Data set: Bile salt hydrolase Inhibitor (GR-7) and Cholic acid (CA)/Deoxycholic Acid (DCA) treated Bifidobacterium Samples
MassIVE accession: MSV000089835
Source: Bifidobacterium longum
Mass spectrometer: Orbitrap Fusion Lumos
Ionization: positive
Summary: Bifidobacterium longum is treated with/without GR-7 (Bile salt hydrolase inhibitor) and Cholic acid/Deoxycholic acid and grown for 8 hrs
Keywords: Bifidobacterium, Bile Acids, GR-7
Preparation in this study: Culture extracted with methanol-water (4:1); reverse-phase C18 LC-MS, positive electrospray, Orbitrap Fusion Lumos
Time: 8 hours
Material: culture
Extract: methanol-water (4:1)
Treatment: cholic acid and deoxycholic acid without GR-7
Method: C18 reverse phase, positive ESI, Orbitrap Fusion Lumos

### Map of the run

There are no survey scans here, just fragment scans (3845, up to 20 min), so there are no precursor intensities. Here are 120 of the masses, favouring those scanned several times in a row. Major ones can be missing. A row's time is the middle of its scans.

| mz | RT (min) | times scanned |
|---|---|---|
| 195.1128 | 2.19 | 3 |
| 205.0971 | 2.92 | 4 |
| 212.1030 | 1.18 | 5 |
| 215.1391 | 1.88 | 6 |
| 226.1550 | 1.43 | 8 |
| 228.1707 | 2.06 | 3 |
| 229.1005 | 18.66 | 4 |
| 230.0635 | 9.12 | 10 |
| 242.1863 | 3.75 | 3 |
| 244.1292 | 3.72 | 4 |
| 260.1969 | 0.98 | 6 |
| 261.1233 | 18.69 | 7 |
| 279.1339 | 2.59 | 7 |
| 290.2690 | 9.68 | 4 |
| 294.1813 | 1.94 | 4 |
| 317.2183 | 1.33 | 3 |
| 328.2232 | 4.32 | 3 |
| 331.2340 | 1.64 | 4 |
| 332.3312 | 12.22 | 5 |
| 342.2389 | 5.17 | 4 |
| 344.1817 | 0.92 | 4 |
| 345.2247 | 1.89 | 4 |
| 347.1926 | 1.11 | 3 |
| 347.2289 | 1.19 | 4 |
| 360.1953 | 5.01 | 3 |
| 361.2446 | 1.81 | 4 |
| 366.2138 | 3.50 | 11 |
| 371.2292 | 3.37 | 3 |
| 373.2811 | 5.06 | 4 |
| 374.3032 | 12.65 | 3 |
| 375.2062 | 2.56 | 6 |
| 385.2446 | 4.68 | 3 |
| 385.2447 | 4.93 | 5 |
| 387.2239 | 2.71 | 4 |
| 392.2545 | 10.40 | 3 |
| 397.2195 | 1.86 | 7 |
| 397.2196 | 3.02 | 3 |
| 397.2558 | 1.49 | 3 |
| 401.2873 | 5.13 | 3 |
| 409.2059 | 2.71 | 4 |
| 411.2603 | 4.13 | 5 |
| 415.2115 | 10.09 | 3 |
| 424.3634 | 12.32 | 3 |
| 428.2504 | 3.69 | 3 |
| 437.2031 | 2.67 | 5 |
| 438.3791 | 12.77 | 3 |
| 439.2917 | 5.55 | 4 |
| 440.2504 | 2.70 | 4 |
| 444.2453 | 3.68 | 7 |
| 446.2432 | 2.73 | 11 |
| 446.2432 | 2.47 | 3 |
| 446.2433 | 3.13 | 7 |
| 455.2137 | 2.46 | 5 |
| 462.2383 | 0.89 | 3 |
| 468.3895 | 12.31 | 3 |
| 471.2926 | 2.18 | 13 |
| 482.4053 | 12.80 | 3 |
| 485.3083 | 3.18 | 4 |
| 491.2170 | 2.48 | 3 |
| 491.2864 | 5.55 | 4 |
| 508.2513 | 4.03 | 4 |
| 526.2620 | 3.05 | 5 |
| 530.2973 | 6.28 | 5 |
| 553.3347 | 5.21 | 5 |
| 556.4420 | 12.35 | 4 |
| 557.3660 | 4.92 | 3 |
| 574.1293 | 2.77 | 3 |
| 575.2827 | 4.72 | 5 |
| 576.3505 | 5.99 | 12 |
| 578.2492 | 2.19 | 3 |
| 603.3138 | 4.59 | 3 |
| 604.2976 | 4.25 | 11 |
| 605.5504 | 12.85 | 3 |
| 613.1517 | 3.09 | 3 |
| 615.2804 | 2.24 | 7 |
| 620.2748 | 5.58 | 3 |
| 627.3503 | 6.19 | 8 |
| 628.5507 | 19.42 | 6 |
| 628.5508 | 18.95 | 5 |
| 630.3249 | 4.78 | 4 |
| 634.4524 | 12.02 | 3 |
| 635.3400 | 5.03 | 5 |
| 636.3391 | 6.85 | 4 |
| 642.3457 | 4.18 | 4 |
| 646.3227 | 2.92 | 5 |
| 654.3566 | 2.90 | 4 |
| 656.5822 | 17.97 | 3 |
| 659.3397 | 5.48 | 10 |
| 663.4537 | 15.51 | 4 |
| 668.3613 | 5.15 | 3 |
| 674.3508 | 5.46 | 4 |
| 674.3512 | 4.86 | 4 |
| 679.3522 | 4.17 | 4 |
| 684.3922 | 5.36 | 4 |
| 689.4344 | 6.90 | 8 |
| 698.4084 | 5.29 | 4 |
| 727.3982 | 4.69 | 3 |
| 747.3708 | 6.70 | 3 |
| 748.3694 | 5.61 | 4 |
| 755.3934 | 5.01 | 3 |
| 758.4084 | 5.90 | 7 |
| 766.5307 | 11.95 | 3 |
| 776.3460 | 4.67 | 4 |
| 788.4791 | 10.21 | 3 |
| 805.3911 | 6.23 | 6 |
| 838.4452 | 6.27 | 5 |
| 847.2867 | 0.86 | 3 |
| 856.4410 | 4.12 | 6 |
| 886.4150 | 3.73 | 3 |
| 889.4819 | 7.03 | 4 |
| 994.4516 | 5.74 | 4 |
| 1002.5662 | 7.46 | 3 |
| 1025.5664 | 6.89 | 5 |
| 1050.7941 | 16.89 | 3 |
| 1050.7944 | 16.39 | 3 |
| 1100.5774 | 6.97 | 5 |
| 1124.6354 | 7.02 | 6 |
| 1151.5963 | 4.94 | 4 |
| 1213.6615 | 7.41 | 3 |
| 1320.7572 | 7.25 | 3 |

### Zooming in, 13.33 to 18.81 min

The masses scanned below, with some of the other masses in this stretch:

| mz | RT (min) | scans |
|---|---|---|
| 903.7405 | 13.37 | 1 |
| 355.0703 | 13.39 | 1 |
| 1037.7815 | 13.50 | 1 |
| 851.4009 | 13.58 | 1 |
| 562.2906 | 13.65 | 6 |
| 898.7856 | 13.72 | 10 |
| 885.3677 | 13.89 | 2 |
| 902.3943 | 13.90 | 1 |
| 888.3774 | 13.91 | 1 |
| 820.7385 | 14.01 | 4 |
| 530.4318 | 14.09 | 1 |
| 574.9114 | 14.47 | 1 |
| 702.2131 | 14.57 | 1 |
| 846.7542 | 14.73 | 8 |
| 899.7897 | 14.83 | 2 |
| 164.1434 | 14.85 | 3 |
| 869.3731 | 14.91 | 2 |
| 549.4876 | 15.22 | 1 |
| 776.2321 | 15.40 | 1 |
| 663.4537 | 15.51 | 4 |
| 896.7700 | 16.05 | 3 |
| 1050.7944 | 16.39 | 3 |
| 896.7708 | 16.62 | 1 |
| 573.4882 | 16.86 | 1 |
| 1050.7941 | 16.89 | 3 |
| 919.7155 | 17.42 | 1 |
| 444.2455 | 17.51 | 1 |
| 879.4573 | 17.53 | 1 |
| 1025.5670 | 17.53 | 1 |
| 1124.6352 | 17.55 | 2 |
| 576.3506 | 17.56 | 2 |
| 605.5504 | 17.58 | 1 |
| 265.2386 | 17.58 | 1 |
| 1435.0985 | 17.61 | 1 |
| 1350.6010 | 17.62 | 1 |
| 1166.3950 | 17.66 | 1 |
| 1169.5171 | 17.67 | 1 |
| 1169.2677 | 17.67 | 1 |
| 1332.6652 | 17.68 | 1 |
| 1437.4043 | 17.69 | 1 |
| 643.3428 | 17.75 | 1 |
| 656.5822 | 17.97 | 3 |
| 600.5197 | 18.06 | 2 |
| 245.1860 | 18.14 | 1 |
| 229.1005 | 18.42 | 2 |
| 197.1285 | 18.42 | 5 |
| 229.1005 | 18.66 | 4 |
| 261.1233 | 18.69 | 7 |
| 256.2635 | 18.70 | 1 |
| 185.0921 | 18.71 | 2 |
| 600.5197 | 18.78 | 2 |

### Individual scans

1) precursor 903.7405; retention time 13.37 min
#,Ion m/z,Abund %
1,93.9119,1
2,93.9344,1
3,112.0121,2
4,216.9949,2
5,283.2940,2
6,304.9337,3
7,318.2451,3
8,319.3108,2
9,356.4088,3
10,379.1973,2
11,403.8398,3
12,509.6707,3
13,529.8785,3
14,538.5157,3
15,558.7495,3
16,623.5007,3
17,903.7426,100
Composition C57H100NaO6+; not identified further. Another ion of the same compound would help confirm this.

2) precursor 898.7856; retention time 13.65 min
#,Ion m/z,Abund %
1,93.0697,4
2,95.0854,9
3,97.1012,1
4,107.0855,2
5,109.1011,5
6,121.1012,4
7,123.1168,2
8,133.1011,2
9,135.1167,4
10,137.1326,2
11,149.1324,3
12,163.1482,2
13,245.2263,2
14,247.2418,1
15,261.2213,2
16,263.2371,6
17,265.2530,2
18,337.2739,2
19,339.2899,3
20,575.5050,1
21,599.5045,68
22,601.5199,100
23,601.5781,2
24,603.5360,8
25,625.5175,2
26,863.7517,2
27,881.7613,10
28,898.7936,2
[M+NH4]+ of TG 54:5, C57H100O6 (rule-based lipid annotation). Sum composition; the individual chains are not resolved.
Assigned peaks:
- 898.7936 C57H104NO6+ (precursor)
- 603.5360 C39H71O4+
- 601.5199 C39H69O4+
- 599.5045 C39H67O4+
- 263.2371 C18H31O+
- 135.1167 C10H15+
- 109.1011 C8H13+
- 95.0854 C7H11+

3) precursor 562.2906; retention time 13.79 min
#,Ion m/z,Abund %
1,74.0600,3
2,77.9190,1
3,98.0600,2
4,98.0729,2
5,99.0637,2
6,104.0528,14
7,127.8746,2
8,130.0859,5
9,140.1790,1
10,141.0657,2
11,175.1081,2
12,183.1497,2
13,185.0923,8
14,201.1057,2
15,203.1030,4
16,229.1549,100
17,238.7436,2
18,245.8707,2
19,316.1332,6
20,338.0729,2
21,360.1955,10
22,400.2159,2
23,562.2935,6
Ion C24H44N5O8S+, likely [M+H]+ of C24H43N5O8S; structure open.
Assigned peaks:
- 562.2935 C24H44N5O8S+ (precursor)
- 360.1955 C16H30N3O4S+
- 316.1332 C13H22N3O4S+
- 229.1549 C11H21N2O3+
- 203.1030 C8H15N2O4+
- 185.0923 C8H13N2O3+
- 130.0859 C6H12NO2+
- 104.0528 C4H10NS+
Ranked candidates for C24H43N5O8S [M+H]+:
- 7% CSCCC(NC(=O)C(NC(=O)C(N)C(C)O)C(C)O)C(=O)N1CCCC1C(=O)NC(CC(C)C)C(=O)O (in silico)
- 5% CCC(C)C(NC(=O)C1CCCN1C(=O)C(CCSC)NC(=O)C(NC(=O)C(N)C(C)O)C(C)O)C(=O)O (in silico)
- 88% something else

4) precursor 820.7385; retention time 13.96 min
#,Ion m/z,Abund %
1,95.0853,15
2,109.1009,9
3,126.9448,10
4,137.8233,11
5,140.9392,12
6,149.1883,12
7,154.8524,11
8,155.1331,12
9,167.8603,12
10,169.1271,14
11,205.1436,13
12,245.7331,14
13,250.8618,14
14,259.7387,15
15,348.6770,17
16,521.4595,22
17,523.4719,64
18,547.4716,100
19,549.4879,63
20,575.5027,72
Level 3: TG 48:2 | C51H94O6 | [M+NH4]+.
Assigned peaks:
- 575.5027 C37H67O4+
- 549.4879 C35H65O4+
- 547.4716 C35H63O4+
- 523.4719 C33H63O4+
- 205.1436 C10H21O4+
- 109.1009 C8H13+
- 95.0853 C7H11+

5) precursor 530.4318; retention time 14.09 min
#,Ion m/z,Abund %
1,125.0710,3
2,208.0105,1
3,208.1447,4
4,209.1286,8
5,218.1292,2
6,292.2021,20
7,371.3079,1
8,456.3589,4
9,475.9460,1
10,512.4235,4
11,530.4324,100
Formula only (level 4): ion C32H56N3O3+; adduct uncertain.
Assigned peaks:
- 530.4324 C32H56N3O3+ (precursor)
- 456.3589 C28H46N3O2+ (loss of C4H10O)
- 292.2021 C16H26N3O2+
- 218.1292 C12H16N3O+
- 209.1286 C11H17N2O2+
- 208.1447 C11H18N3O+
- 125.0710 C6H9N2O+

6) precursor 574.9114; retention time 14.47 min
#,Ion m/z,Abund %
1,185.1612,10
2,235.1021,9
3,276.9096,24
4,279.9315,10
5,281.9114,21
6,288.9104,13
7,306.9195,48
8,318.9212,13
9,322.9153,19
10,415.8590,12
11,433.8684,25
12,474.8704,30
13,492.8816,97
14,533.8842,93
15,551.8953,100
Reads as inorganic or metal-containing ion.

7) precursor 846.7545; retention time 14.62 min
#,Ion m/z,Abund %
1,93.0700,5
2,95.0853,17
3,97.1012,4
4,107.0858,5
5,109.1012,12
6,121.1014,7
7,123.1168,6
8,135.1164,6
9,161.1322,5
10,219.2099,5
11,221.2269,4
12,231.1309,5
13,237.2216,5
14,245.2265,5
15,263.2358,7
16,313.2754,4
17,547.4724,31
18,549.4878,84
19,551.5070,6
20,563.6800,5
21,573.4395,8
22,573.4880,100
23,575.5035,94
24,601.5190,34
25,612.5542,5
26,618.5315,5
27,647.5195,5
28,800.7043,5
Lipid: TG 50:3 (C53H96O6, [M+NH4]+). Sum composition; the individual chains are not resolved.
Assigned peaks:
- 612.5542 C37H74NO5+
- 601.5190 C39H69O4+
- 575.5035 C37H67O4+
- 573.4880 C37H65O4+
- 549.4878 C35H65O4+
- 547.4724 C35H63O4+
- 263.2358 C18H31O+
- 245.2265 C18H29+
- 237.2216 C16H29O+
- 221.2269 C16H29+
- 219.2099 C16H27+
- 161.1322 C12H17+
- 135.1164 C10H15+
- 123.1168 C9H15+
- 121.1014 C9H13+
- 109.1012 C8H13+
- 107.0858 C8H11+
- 97.1012 C7H13+
- 95.0853 C7H11+
- 93.0700 C7H9+

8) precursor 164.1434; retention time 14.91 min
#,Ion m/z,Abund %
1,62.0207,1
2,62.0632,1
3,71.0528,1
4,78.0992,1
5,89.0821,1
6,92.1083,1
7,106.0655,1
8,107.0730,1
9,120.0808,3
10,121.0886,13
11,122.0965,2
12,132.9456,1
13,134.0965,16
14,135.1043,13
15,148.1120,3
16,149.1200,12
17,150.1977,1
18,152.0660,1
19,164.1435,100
Ion C11H18N+, likely [M+H]+ of C11H17N; structure open.
Assigned peaks:
- 164.1435 C11H18N+ (precursor)
- 149.1200 C10H15N+•
- 148.1120 C10H14N+ (loss of CH4)
- 135.1043 C9H13N+•
- 134.0965 C9H12N+ (loss of C2H6)
- 122.0965 C8H12N+ (loss of C3H6)
- 121.0886 C8H11N+•
- 120.0808 C8H10N+ (loss of C3H8)
- 106.0655 C7H8N+ (loss of C4H10)

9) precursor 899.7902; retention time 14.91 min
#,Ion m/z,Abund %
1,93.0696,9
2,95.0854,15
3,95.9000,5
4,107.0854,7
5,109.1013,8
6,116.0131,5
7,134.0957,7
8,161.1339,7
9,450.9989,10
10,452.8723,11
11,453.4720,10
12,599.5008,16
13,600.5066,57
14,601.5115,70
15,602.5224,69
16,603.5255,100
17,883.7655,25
Composition C57H104NO6+; not identified further. What was isolated is the M+1 isotope of that ion.

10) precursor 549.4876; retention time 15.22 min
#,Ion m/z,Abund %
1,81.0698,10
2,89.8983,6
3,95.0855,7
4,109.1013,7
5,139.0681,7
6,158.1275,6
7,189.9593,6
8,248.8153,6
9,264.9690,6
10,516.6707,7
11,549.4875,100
Ion formula probably C35H65O4+.

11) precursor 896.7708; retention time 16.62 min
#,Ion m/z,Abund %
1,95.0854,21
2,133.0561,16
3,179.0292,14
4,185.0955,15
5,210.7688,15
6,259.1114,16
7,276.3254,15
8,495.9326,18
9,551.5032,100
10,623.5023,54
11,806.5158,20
Lipid: TG 54:6 (C57H98O6, [M+NH4]+).
Assigned peaks:
- 623.5023 C41H67O4+
- 551.5032 C35H67O4+
- 259.1114 C19H15O+
- 185.0955 C13H13O+
- 95.0854 C7H11+

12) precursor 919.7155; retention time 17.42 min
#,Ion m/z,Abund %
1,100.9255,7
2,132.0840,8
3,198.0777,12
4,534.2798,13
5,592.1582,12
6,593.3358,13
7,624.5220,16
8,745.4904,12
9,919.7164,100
Composition C57H100KO6+; not identified further. Another ion of the same compound would help confirm this.

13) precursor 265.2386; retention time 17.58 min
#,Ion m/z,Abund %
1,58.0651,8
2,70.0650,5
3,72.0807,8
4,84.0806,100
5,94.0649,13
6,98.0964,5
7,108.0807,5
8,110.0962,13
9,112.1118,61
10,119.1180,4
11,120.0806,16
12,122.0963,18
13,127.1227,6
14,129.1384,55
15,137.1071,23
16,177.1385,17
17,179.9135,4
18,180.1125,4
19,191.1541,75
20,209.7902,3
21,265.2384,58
Ion C15H29N4+, likely [M+H]+ of C15H28N4; structure open.
Assigned peaks:
- 265.2384 C15H29N4+ (precursor)
- 191.1541 C12H19N2+ (loss of C3H10N2)
- 177.1385 C11H17N2+ (loss of C4H12N2)
- 137.1071 C8H13N2+
- 129.1384 C7H17N2+
- 127.1227 C7H15N2+
- 122.0963 C8H12N+
- 120.0806 C8H10N+
- 112.1118 C7H14N+
- 110.0962 C7H12N+
- 108.0807 C7H10N+
- 98.0964 C6H12N+
- 94.0649 C6H8N+
- 84.0806 C5H10N+
- 72.0807 C4H10N+
- 70.0650 C4H8N+
- 58.0651 C3H8N+
Ranked candidates for C15H28N4 [M+H]+:
- 17% NCCCNCCCCNCCCc1cccnc1 (in silico)
- 83% something else

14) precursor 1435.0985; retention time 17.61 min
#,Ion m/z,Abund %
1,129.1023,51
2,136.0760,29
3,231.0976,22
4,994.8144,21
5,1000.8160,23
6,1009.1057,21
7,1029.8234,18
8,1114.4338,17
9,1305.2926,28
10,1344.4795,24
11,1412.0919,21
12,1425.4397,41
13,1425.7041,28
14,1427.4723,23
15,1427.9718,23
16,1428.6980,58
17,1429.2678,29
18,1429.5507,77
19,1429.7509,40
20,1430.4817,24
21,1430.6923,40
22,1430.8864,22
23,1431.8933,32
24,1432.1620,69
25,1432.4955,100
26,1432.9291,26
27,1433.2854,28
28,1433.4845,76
Small ions: 136.0760 C8H10NO+, 129.1023 C6H13N2O+.

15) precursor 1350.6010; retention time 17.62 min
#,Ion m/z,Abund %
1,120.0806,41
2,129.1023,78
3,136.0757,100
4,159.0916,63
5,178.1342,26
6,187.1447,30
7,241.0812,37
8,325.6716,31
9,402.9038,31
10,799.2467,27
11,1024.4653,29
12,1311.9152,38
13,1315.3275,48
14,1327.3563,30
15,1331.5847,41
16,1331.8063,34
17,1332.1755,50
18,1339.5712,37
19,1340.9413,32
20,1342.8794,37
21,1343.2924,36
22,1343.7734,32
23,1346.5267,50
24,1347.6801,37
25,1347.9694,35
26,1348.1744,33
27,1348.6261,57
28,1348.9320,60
Small ions: 159.0916 C10H11N2+, 136.0757 C8H10NO+, 129.1023 C6H13N2O+, 120.0806 C8H10N+.

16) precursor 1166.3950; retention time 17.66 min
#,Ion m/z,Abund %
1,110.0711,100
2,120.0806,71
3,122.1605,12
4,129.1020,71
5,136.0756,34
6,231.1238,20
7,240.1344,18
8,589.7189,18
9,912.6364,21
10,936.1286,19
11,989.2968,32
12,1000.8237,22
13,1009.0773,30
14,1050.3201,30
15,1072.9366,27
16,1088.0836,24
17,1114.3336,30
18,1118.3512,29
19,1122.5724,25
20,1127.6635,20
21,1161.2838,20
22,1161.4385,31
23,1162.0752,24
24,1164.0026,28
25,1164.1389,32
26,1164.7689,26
Small ions: 136.0756 C8H10NO+, 129.1020 C6H13N2O+, 120.0806 C8H10N+, 110.0711 C5H8N3+.

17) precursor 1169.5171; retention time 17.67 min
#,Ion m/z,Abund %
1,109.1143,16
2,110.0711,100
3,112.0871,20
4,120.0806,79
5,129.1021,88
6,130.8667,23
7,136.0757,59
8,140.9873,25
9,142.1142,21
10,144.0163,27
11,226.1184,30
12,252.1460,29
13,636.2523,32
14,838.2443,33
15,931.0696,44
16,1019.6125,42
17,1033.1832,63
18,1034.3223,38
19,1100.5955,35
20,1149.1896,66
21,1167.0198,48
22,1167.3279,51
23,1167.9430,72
Small ions: 136.0757 C8H10NO+, 129.1021 C6H13N2O+, 120.0806 C8H10N+, 112.0871 C5H10N3+, 110.0711 C5H8N3+.

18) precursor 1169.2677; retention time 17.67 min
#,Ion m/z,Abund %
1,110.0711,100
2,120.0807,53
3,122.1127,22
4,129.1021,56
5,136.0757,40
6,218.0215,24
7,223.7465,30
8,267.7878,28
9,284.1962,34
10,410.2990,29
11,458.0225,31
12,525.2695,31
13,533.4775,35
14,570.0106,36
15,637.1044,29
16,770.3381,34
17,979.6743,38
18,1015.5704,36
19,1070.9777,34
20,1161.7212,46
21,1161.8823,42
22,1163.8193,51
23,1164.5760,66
Small ions: 136.0757 C8H10NO+, 129.1021 C6H13N2O+, 120.0807 C8H10N+, 110.0711 C5H8N3+.

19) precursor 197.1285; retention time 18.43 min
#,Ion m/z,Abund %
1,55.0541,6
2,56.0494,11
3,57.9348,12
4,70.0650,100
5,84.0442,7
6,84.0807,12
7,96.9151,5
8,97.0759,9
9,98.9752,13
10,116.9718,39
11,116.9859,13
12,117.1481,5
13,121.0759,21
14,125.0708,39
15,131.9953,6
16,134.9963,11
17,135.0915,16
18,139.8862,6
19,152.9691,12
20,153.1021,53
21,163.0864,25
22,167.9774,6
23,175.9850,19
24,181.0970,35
Ion formula probably C10H17N2O2+.
Assigned peaks:
- 181.0970 C9H13N2O2+ (loss of CH4)
- 163.0864 C9H11N2O+
- 153.1021 C8H13N2O+ (loss of C2H4O)
- 135.0915 C8H11N2+ (loss of C2H6O2)
- 125.0708 C6H9N2O+ (loss of C4H8O)
- 121.0759 C7H9N2+ (loss of C3H8O2)
- 97.0759 C5H9N2+
- 84.0807 C5H10N+
- 84.0442 C4H6NO+
- 70.0650 C4H8N+
- 56.0494 C3H6N+
- 55.0541 C4H7+

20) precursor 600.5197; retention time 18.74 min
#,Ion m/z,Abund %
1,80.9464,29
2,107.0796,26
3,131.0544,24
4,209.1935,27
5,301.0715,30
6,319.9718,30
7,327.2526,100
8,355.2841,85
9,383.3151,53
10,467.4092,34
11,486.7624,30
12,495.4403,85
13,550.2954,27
Level 3: TG 32:0 | C35H66O6 | [M+NH4]+.
Assigned peaks:
- 495.4403 C31H59O4+
- 467.4092 C29H55O4+
- 383.3151 C23H43O4+
- 355.2841 C21H39O4+
- 327.2526 C19H35O4+

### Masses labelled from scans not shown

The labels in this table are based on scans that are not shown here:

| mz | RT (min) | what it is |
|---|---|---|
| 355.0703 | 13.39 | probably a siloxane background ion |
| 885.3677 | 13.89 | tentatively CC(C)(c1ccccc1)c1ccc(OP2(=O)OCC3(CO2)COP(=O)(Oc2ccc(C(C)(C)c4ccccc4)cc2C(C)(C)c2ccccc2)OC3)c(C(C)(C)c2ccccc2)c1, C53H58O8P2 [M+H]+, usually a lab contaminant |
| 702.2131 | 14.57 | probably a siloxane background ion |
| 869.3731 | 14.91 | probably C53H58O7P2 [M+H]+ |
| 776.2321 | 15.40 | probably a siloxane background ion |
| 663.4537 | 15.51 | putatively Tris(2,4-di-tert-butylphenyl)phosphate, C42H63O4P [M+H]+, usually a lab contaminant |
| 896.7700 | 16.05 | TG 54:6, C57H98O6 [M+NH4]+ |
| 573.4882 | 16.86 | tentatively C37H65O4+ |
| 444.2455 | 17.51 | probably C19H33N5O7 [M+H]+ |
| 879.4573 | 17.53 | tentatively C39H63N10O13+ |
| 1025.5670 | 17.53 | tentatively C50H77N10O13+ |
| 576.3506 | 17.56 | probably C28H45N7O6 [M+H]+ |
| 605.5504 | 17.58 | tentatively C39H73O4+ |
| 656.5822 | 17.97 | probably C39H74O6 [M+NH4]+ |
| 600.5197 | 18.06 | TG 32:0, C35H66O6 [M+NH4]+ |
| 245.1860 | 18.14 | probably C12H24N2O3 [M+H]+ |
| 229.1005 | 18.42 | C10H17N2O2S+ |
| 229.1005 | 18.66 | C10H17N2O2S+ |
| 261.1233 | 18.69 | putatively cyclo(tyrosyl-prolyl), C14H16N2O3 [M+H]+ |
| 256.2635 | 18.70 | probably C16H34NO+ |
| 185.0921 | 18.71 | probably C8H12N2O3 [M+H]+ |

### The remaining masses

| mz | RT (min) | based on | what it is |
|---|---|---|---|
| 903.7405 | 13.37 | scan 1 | probably C57H100NaO6+ |
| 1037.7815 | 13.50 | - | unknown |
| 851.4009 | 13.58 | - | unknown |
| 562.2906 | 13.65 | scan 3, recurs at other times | probably C24H43N5O8S [M+H]+ (perhaps background, or a peak's tail) |
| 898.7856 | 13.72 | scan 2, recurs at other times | TG 54:5, C57H100O6 [M+NH4]+ (perhaps background, or a peak's tail) |
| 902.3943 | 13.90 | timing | probably [M+NH4]+ of the molecule that gives 885.3677 (C53H58O8P2), usually a lab contaminant |
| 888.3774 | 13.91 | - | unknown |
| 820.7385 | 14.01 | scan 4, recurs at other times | TG 48:2, C51H94O6 [M+NH4]+ (perhaps background, or a peak's tail) |
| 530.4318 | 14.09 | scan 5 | C32H56N3O3+ |
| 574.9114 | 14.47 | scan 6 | probably an inorganic or metal-containing ion |
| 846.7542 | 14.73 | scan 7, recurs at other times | TG 50:3, C53H96O6 [M+NH4]+ (perhaps background, or a peak's tail) |
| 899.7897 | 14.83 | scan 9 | perhaps an isotope peak of C57H104NO6+ |
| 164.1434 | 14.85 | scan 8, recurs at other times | probably C11H17N [M+H]+ (perhaps background, or a peak's tail) |
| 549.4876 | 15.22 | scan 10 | tentatively C35H65O4+ |
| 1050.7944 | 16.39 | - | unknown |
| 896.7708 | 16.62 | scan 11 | TG 54:6, C57H98O6 [M+NH4]+ |
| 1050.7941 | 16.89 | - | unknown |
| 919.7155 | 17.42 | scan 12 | probably C57H100KO6+ |
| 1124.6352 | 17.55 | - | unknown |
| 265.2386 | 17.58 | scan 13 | probably C15H28N4 [M+H]+ |
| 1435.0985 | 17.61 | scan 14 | unknown |
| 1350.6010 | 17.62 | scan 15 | unknown |
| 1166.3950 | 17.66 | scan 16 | unknown |
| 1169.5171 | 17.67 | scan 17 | unknown |
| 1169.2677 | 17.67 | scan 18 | unknown |
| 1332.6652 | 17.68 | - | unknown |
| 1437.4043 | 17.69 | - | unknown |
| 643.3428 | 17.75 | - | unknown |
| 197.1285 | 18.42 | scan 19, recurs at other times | tentatively C10H17N2O2+ (perhaps background, or a peak's tail) |
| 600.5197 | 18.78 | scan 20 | TG 32:0, C35H66O6 [M+NH4]+ |

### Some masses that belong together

- At 13.89 min, 2 masses probably come from one molecule, tentatively CC(C)(c1ccccc1)c1ccc(OP2(=O)OCC3(CO2)COP(=O)(Oc2ccc(C(C)(C)c4ccccc4)cc2C(C)(C)c2ccccc2)OC3)c(C(C)(C)c2ccccc2)c1 (C53H58O8P2), usually a lab contaminant: 885.3677 [M+H]+ and 902.3943 [M+NH4]+.